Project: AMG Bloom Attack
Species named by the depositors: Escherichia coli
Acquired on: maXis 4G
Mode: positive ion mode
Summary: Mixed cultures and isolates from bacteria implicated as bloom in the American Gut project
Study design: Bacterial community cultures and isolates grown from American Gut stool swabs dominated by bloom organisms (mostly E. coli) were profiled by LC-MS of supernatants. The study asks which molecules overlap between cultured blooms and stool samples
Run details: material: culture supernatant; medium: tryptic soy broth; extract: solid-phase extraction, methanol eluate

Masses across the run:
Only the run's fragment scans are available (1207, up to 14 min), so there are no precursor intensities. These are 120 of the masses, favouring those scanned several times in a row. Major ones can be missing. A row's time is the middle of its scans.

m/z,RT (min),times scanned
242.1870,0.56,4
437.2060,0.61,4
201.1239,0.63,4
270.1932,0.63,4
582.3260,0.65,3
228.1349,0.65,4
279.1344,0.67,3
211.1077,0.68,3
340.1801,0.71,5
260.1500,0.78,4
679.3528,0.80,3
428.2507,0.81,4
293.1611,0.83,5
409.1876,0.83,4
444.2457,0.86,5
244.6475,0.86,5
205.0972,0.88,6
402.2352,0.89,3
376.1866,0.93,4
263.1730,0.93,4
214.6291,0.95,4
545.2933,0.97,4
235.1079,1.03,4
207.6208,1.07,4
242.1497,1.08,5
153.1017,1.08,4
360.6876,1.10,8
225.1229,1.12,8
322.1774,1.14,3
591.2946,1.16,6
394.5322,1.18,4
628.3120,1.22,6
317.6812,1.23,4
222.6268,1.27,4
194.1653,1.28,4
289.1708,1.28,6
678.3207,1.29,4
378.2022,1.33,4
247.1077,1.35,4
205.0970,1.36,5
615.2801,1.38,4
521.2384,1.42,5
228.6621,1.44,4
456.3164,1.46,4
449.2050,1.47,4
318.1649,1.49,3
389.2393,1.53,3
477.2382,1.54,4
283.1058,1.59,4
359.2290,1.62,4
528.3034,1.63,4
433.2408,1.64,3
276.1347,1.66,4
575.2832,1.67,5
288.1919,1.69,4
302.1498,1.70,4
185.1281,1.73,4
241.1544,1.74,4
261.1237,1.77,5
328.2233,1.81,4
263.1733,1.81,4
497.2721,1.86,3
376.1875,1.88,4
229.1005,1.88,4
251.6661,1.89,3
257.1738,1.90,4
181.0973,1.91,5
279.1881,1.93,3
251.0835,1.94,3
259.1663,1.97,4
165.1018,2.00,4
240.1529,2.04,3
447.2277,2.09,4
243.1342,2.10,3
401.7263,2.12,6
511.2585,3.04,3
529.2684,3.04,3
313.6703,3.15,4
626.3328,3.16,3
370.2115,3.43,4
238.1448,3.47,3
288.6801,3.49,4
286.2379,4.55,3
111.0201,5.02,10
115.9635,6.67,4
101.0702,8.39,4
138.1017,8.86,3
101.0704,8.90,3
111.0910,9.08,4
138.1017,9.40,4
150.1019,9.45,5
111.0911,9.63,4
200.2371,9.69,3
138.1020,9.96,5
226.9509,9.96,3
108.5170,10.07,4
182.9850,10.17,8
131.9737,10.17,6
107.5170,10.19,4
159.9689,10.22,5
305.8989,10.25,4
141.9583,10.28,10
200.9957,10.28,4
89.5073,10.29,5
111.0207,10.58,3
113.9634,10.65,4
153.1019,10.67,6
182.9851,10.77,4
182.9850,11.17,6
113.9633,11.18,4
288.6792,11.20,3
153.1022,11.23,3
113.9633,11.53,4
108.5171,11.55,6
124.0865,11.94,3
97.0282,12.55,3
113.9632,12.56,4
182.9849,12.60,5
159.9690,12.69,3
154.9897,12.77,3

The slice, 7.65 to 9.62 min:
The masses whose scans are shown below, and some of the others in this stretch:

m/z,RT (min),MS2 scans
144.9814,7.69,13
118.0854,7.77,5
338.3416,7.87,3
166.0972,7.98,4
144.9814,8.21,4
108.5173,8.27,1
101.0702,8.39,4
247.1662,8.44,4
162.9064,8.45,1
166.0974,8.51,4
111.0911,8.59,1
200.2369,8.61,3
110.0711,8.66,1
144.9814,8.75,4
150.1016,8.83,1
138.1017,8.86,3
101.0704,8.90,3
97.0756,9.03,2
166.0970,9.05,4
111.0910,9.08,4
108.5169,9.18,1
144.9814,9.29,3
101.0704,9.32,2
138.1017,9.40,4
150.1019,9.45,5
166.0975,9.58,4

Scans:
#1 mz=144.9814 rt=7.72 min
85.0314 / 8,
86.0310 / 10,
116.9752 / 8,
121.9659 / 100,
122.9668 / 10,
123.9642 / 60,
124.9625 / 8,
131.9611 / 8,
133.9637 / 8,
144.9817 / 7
Likely inorganic or metal-containing ion.

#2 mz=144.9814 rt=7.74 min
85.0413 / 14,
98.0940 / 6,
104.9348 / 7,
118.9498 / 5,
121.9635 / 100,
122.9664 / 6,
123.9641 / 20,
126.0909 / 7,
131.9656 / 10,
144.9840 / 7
Best ion formula, uncertain: C2H7ClO3P+. A better scan would help confirm this. Some main peaks are unassigned, so the spectrum may be mixed.

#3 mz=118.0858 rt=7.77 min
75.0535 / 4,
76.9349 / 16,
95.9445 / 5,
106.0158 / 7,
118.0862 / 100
Best ion formula, uncertain: C5H12NO2+.

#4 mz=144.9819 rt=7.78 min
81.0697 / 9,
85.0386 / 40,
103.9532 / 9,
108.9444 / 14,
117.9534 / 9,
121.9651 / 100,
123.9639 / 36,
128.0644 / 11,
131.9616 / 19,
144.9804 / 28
Likely inorganic or metal-containing ion.

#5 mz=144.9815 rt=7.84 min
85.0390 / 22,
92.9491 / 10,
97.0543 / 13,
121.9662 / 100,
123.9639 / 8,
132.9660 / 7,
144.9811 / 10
Best ion formula, uncertain: C5H2N2NaS+. A better scan would help confirm this. Some main peaks are unassigned, so the spectrum may be mixed.

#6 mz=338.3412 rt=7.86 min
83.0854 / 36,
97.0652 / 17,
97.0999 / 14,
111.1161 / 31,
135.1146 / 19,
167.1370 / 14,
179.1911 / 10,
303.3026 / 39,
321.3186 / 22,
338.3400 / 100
Likely the lipid FA 22:1 amide (C22H43NO, [M+H]+).

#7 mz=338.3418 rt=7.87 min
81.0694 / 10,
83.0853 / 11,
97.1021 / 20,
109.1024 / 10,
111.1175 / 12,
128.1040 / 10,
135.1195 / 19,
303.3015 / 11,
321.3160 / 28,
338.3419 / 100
Likely the lipid FA 22:1 amide (C22H43NO, [M+H]+).
Peaks:
- 81.0694 = C6H9+
- 83.0853 = C6H11+
- 97.1021 = C7H13+
- 109.1024 = C8H13+
- 111.1175 = C8H15+
- 303.3015 = C22H39+ (loss of H2O + NH3)
- 321.3160 = C22H41O+ (loss of NH3)
- 338.3419 = C22H44NO+ (precursor)

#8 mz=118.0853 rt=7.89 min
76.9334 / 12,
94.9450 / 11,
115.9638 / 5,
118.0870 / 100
Best ion formula, uncertain: C5H12NO2+.

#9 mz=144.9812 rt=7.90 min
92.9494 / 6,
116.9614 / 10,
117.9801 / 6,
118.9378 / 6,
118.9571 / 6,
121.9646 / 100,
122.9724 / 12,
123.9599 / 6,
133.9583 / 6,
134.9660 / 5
Likely inorganic or metal-containing ion.

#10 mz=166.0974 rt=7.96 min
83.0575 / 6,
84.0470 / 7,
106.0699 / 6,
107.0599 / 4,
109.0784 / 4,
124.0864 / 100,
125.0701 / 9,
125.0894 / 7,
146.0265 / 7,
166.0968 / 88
Ion C8H12N3O+, likely [M+H]+ of C8H11N3O; structure open. Likely class: Organonitrogen compounds. A better scan would help confirm this.
Peaks:
- 124.0864 = C6H10N3+ (loss of C2H2O)
- 125.0701 = C6H9N2O+ (loss of C2H3N)
- 166.0968 = C8H12N3O+ (precursor)

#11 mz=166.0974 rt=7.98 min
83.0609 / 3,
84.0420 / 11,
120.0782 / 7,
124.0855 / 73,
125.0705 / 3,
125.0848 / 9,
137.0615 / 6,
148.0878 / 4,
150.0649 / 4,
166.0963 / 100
Ion C8H12N3O+, likely [M+H]+ of C8H11N3O; structure open.
Structure candidates for C8H11N3O [M+H]+, most likely first:
- N-(2,5-dimethylpyrimidin-4-yl)acetamide, CC(=O)Nc1nc(C)ncc1C (in silico), p=0.09
- CC(=O)Nc1cnc(C)nc1C (in silico), p=0.04
- CC(=O)Nc1nc(C)cnc1C (in silico), p=0.04
- not listed, p=0.83
Peaks:
- 83.0609 = C4H7N2+ (loss of C4H5NO)
- 124.0855 = C6H10N3+ (loss of C2H2O)
- 148.0878 = C8H10N3+ (loss of H2O)
- 150.0649 = C7H8N3O+ (loss of CH4)
- 166.0963 = C8H12N3O+ (precursor)

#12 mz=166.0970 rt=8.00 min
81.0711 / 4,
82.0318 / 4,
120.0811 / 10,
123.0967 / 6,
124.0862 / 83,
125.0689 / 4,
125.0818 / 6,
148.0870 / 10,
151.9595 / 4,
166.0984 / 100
Ion C8H12N3O+, likely [M+H]+ of C8H11N3O; structure open. Likely class: Organonitrogen compounds.
Structure candidates for C8H11N3O [M+H]+, most likely first:
- N-(4,6-dimethylpyrimidin-2-yl)acetamide, CC(=O)Nc1nc(C)cc(C)n1, p=0.05
- N-(2,5-dimethylpyrimidin-4-yl)acetamide, CC(=O)Nc1nc(C)ncc1C (in silico), p=0.05
- not listed, p=0.90
Peaks:
- 81.0711 = C6H9+ (loss of C2H3N3O)
- 124.0862 = C6H10N3+ (loss of C2H2O)
- 148.0870 = C8H10N3+ (loss of H2O)
- 166.0984 = C8H12N3O+ (precursor)

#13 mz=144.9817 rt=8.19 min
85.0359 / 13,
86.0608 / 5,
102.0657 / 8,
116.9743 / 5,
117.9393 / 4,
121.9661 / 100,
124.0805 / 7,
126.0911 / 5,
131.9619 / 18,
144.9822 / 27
Likely inorganic or metal-containing ion.

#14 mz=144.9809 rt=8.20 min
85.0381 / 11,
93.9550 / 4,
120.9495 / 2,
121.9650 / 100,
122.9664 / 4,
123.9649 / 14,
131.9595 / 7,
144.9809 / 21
Best ion formula, uncertain: C2H7ClO3P+. A better scan would help confirm this. Some main peaks are unassigned, so the spectrum may be mixed.

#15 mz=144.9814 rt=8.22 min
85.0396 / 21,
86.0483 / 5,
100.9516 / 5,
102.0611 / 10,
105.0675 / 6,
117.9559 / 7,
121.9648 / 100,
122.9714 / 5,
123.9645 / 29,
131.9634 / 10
Best ion formula, uncertain: C2H7ClO3P+. A better scan would help confirm this. Some main peaks are unassigned, so the spectrum may be mixed.

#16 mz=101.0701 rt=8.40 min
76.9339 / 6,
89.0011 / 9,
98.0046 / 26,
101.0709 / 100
Best ion formula, uncertain: C4H9N2O+. A better scan would help confirm this.

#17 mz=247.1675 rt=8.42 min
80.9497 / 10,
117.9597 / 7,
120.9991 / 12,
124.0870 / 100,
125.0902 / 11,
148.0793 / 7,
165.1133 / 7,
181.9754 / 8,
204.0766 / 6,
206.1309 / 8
Best ion formula, uncertain: C12H19N6+. A better scan would help confirm this.
Peaks:
- 124.0870 = C6H10N3+
- 165.1133 = C8H13N4+ (loss of C4H6N2)

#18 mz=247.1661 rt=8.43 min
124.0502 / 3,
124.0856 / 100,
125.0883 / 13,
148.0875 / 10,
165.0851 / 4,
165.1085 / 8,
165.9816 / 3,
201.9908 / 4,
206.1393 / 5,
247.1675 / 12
The ion is C12H19N6+. A better scan would help confirm this.
Peaks:
- 124.0856 = C6H10N3+
- 148.0875 = C8H10N3+ (loss of C4H9N3)
- 206.1393 = C10H16N5+ (loss of C2H3N)
- 247.1675 = C12H19N6+ (precursor)

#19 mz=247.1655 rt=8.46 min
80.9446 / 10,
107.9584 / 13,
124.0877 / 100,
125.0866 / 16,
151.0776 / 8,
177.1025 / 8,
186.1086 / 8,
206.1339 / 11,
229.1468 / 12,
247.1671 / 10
The ion is C12H19N6+. A better scan would help confirm this.
Peaks:
- 124.0877 = C6H10N3+
- 247.1671 = C12H19N6+ (precursor)

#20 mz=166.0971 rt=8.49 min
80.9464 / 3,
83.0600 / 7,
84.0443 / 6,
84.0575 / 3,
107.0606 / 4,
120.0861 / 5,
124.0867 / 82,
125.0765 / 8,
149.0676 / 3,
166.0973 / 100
Ion C8H12N3O+, likely [M+H]+ of C8H11N3O; structure open. A better scan would help confirm this.
Structure candidates for C8H11N3O [M+H]+, most likely first:
- CC(=O)Nc1ccc(C)c(N)n1 (in silico), p=0.07
- CC(=O)Nc1cc(C)cc(N)n1 (in silico), p=0.03
- CC(=O)Nc1nc(N)ccc1C (in silico), p=0.03
- not listed, p=0.87
Peaks:
- 83.0600 = C4H7N2+ (loss of C4H5NO)
- 84.0443 = C4H6NO+ (loss of C4H6N2)
- 107.0606 = C6H7N2+ (loss of C2H5NO)
- 124.0867 = C6H10N3+ (loss of C2H2O)
- 166.0973 = C8H12N3O+ (precursor)

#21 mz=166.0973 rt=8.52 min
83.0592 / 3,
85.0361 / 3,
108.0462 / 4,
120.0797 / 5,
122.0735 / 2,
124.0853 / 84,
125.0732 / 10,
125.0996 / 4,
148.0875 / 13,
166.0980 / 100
Ion C8H12N3O+, likely [M+H]+ of C8H11N3O; structure open.
Structure candidates for C8H11N3O [M+H]+, most likely first:
- CC(=O)Nc1ccc(C)c(N)n1 (in silico), p=0.08
- CC(=O)Nc1cc(C)cc(N)n1 (in silico), p=0.04
- CC(=O)Nc1nc(N)ccc1C (in silico), p=0.03
- not listed, p=0.85
Peaks:
- 124.0853 = C6H10N3+ (loss of C2H2O)
- 148.0875 = C8H10N3+ (loss of H2O)
- 166.0980 = C8H12N3O+ (precursor)

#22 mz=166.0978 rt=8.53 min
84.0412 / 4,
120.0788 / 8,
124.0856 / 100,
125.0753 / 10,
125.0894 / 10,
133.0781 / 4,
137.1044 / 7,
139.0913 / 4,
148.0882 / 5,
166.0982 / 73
Ion C8H12N3O+, likely [M+H]+ of C8H11N3O; structure open. A better scan would help confirm this.
Structure candidates for C8H11N3O [M+H]+, most likely first:
- N-(2,4-diaminophenyl)acetamide, CC(=O)Nc1ccc(N)cc1N, p=0.10
- not listed, p=0.90
Peaks:
- 124.0856 = C6H10N3+ (loss of C2H2O)
- 148.0882 = C8H10N3+ (loss of H2O)
- 166.0982 = C8H12N3O+ (precursor)

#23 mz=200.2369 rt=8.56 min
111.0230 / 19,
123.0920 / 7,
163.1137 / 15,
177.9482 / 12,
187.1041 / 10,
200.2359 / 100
Best ion formula, uncertain: C13H30N+.

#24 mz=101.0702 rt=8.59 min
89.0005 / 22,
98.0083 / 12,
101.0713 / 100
Best ion formula, uncertain: C4H9N2O+. A better scan would help confirm this.

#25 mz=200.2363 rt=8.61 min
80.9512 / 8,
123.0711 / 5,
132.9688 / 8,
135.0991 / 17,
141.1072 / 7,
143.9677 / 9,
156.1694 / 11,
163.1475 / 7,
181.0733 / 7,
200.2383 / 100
Best ion formula, uncertain: C13H30N+. A better scan would help confirm this.

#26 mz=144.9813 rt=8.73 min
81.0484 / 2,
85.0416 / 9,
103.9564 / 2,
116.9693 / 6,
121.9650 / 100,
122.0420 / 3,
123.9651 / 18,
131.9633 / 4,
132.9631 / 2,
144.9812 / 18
Likely inorganic or metal-containing ion. A better scan would help confirm this.

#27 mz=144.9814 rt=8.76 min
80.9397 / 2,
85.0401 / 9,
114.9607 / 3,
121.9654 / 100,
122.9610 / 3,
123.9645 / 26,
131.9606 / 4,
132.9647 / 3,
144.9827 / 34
Likely inorganic or metal-containing ion. A better scan would help confirm this.

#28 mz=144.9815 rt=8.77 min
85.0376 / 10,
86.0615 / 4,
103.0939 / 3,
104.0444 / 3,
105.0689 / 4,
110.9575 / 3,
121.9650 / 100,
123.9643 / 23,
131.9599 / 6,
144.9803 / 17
Likely inorganic or metal-containing ion.

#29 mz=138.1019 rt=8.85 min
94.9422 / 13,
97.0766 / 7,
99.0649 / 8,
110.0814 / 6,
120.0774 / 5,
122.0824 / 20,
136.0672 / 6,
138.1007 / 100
Best ion formula, uncertain: C7H12N3+. A better scan would help confirm this.

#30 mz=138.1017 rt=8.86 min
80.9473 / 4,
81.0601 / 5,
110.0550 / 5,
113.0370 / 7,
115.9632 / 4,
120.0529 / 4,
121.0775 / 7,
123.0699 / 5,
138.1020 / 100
The ion is C7H12N3+. A better scan would help confirm this.

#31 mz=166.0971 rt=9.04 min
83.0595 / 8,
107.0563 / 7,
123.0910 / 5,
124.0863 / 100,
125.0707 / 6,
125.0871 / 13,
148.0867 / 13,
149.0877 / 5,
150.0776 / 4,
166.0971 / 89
Ion C8H12N3O+, likely [M+H]+ of C8H11N3O; structure open.
Structure candidates for C8H11N3O [M+H]+, most likely first:
- N-(2,5-dimethylpyrimidin-4-yl)acetamide, CC(=O)Nc1nc(C)ncc1C (in silico), p=0.09
- CC(=O)Nc1cnc(C)nc1C (in silico), p=0.04
- CC(=O)Nc1nc(C)cnc1C (in silico), p=0.04
- not listed, p=0.83
Peaks:
- 83.0595 = C4H7N2+ (loss of C4H5NO)
- 123.0910 = C7H11N2+ (loss of HNCO)
- 124.0863 = C6H10N3+ (loss of C2H2O)
- 125.0707 = C6H9N2O+ (loss of C2H3N)
- 148.0867 = C8H10N3+ (loss of H2O)
- 166.0971 = C8H12N3O+ (precursor)

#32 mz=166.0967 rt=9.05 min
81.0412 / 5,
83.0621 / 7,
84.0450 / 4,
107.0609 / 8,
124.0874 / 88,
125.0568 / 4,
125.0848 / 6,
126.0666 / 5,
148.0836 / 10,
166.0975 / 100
Ion C8H12N3O+, likely [M+H]+ of C8H11N3O; structure open.
Peaks:
- 84.0450 = C4H6NO+ (loss of C4H6N2)
- 107.0609 = C6H7N2+ (loss of C2H5NO)
- 124.0874 = C6H10N3+ (loss of C2H2O)
- 126.0666 = C5H8N3O+ (loss of C3H4)
- 166.0975 = C8H12N3O+ (precursor)

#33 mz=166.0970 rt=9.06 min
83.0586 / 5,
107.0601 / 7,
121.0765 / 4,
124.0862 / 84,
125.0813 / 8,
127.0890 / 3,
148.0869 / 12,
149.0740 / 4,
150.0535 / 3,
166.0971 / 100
Ion C8H12N3O+, likely [M+H]+ of C8H11N3O; structure open.
Peaks:
- 83.0586 = C4H7N2+ (loss of C4H5NO)
- 107.0601 = C6H7N2+ (loss of C2H5NO)
- 121.0765 = C7H9N2+ (loss of CH3NO)
- 124.0862 = C6H10N3+ (loss of C2H2O)
- 148.0869 = C8H10N3+ (loss of H2O)
- 166.0971 = C8H12N3O+ (precursor)

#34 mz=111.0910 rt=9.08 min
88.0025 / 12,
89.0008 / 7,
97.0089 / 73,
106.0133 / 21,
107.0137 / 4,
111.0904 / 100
Best ion formula, uncertain: C6H11N2+. A better scan would help confirm this.

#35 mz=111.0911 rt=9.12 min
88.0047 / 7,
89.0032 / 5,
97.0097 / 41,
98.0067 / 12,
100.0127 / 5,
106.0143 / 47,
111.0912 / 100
Best ion formula, uncertain: C6H11N2+. A better scan would help confirm this.

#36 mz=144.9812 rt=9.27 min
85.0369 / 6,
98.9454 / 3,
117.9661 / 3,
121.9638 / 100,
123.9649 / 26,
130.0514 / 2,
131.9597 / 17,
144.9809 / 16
Likely inorganic or metal-containing ion.

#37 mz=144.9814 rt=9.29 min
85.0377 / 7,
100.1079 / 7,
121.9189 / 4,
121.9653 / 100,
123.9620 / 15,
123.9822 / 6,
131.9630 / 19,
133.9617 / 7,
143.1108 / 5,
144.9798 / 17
Likely inorganic or metal-containing ion.

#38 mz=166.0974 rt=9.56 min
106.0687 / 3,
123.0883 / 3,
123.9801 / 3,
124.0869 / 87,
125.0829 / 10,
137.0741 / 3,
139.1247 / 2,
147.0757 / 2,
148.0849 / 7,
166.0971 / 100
Ion C8H12N3O+, likely [M+H]+ of C8H11N3O; structure open. Likely class: Organonitrogen compounds.
Structure candidates for C8H11N3O [M+H]+, most likely first:
- N-(4,6-dimethylpyrimidin-2-yl)acetamide, CC(=O)Nc1nc(C)cc(C)n1, p=0.05
- N-(2,5-dimethylpyrimidin-4-yl)acetamide, CC(=O)Nc1nc(C)ncc1C (in silico), p=0.05
- not listed, p=0.90
Peaks:
- 124.0869 = C6H10N3+ (loss of C2H2O)
- 148.0849 = C8H10N3+ (loss of H2O)
- 166.0971 = C8H12N3O+ (precursor)

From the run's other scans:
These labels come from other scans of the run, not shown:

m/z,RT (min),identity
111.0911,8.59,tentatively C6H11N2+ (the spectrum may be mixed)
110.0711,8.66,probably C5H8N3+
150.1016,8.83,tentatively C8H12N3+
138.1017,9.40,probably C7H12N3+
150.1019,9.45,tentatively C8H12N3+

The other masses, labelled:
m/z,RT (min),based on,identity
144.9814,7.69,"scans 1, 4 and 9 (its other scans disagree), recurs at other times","probably an inorganic or metal-containing ion (perhaps background, or a peak's tail)"
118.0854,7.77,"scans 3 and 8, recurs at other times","tentatively C5H12NO2+ (perhaps background, or a peak's tail)"
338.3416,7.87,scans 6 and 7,"likely FA 22:1 amide, C22H43NO [M+H]+, usually a lab contaminant"
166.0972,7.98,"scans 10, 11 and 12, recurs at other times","probably C8H11N3O [M+H]+ (perhaps background, or a peak's tail)"
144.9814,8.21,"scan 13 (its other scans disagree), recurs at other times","probably an inorganic or metal-containing ion (perhaps background, or a peak's tail)"
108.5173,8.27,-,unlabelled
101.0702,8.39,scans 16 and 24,tentatively C4H9N2O+
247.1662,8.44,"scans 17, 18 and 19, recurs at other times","tentatively C12H19N6+ (perhaps background, or a peak's tail)"
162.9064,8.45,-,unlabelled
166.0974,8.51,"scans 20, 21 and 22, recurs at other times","probably C8H11N3O [M+H]+ (perhaps background, or a peak's tail)"
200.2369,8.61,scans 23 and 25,tentatively C13H30N+
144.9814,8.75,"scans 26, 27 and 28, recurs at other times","probably an inorganic or metal-containing ion (perhaps background, or a peak's tail)"
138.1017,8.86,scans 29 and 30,tentatively C7H12N3+
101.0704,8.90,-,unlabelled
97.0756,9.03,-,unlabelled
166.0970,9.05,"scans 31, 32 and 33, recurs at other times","probably C8H11N3O [M+H]+ (perhaps background, or a peak's tail)"
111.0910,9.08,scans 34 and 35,tentatively C6H11N2+
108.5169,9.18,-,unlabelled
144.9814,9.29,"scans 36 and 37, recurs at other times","probably an inorganic or metal-containing ion (perhaps background, or a peak's tail)"
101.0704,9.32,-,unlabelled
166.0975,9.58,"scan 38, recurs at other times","probably C8H11N3O [M+H]+ (perhaps background, or a peak's tail)"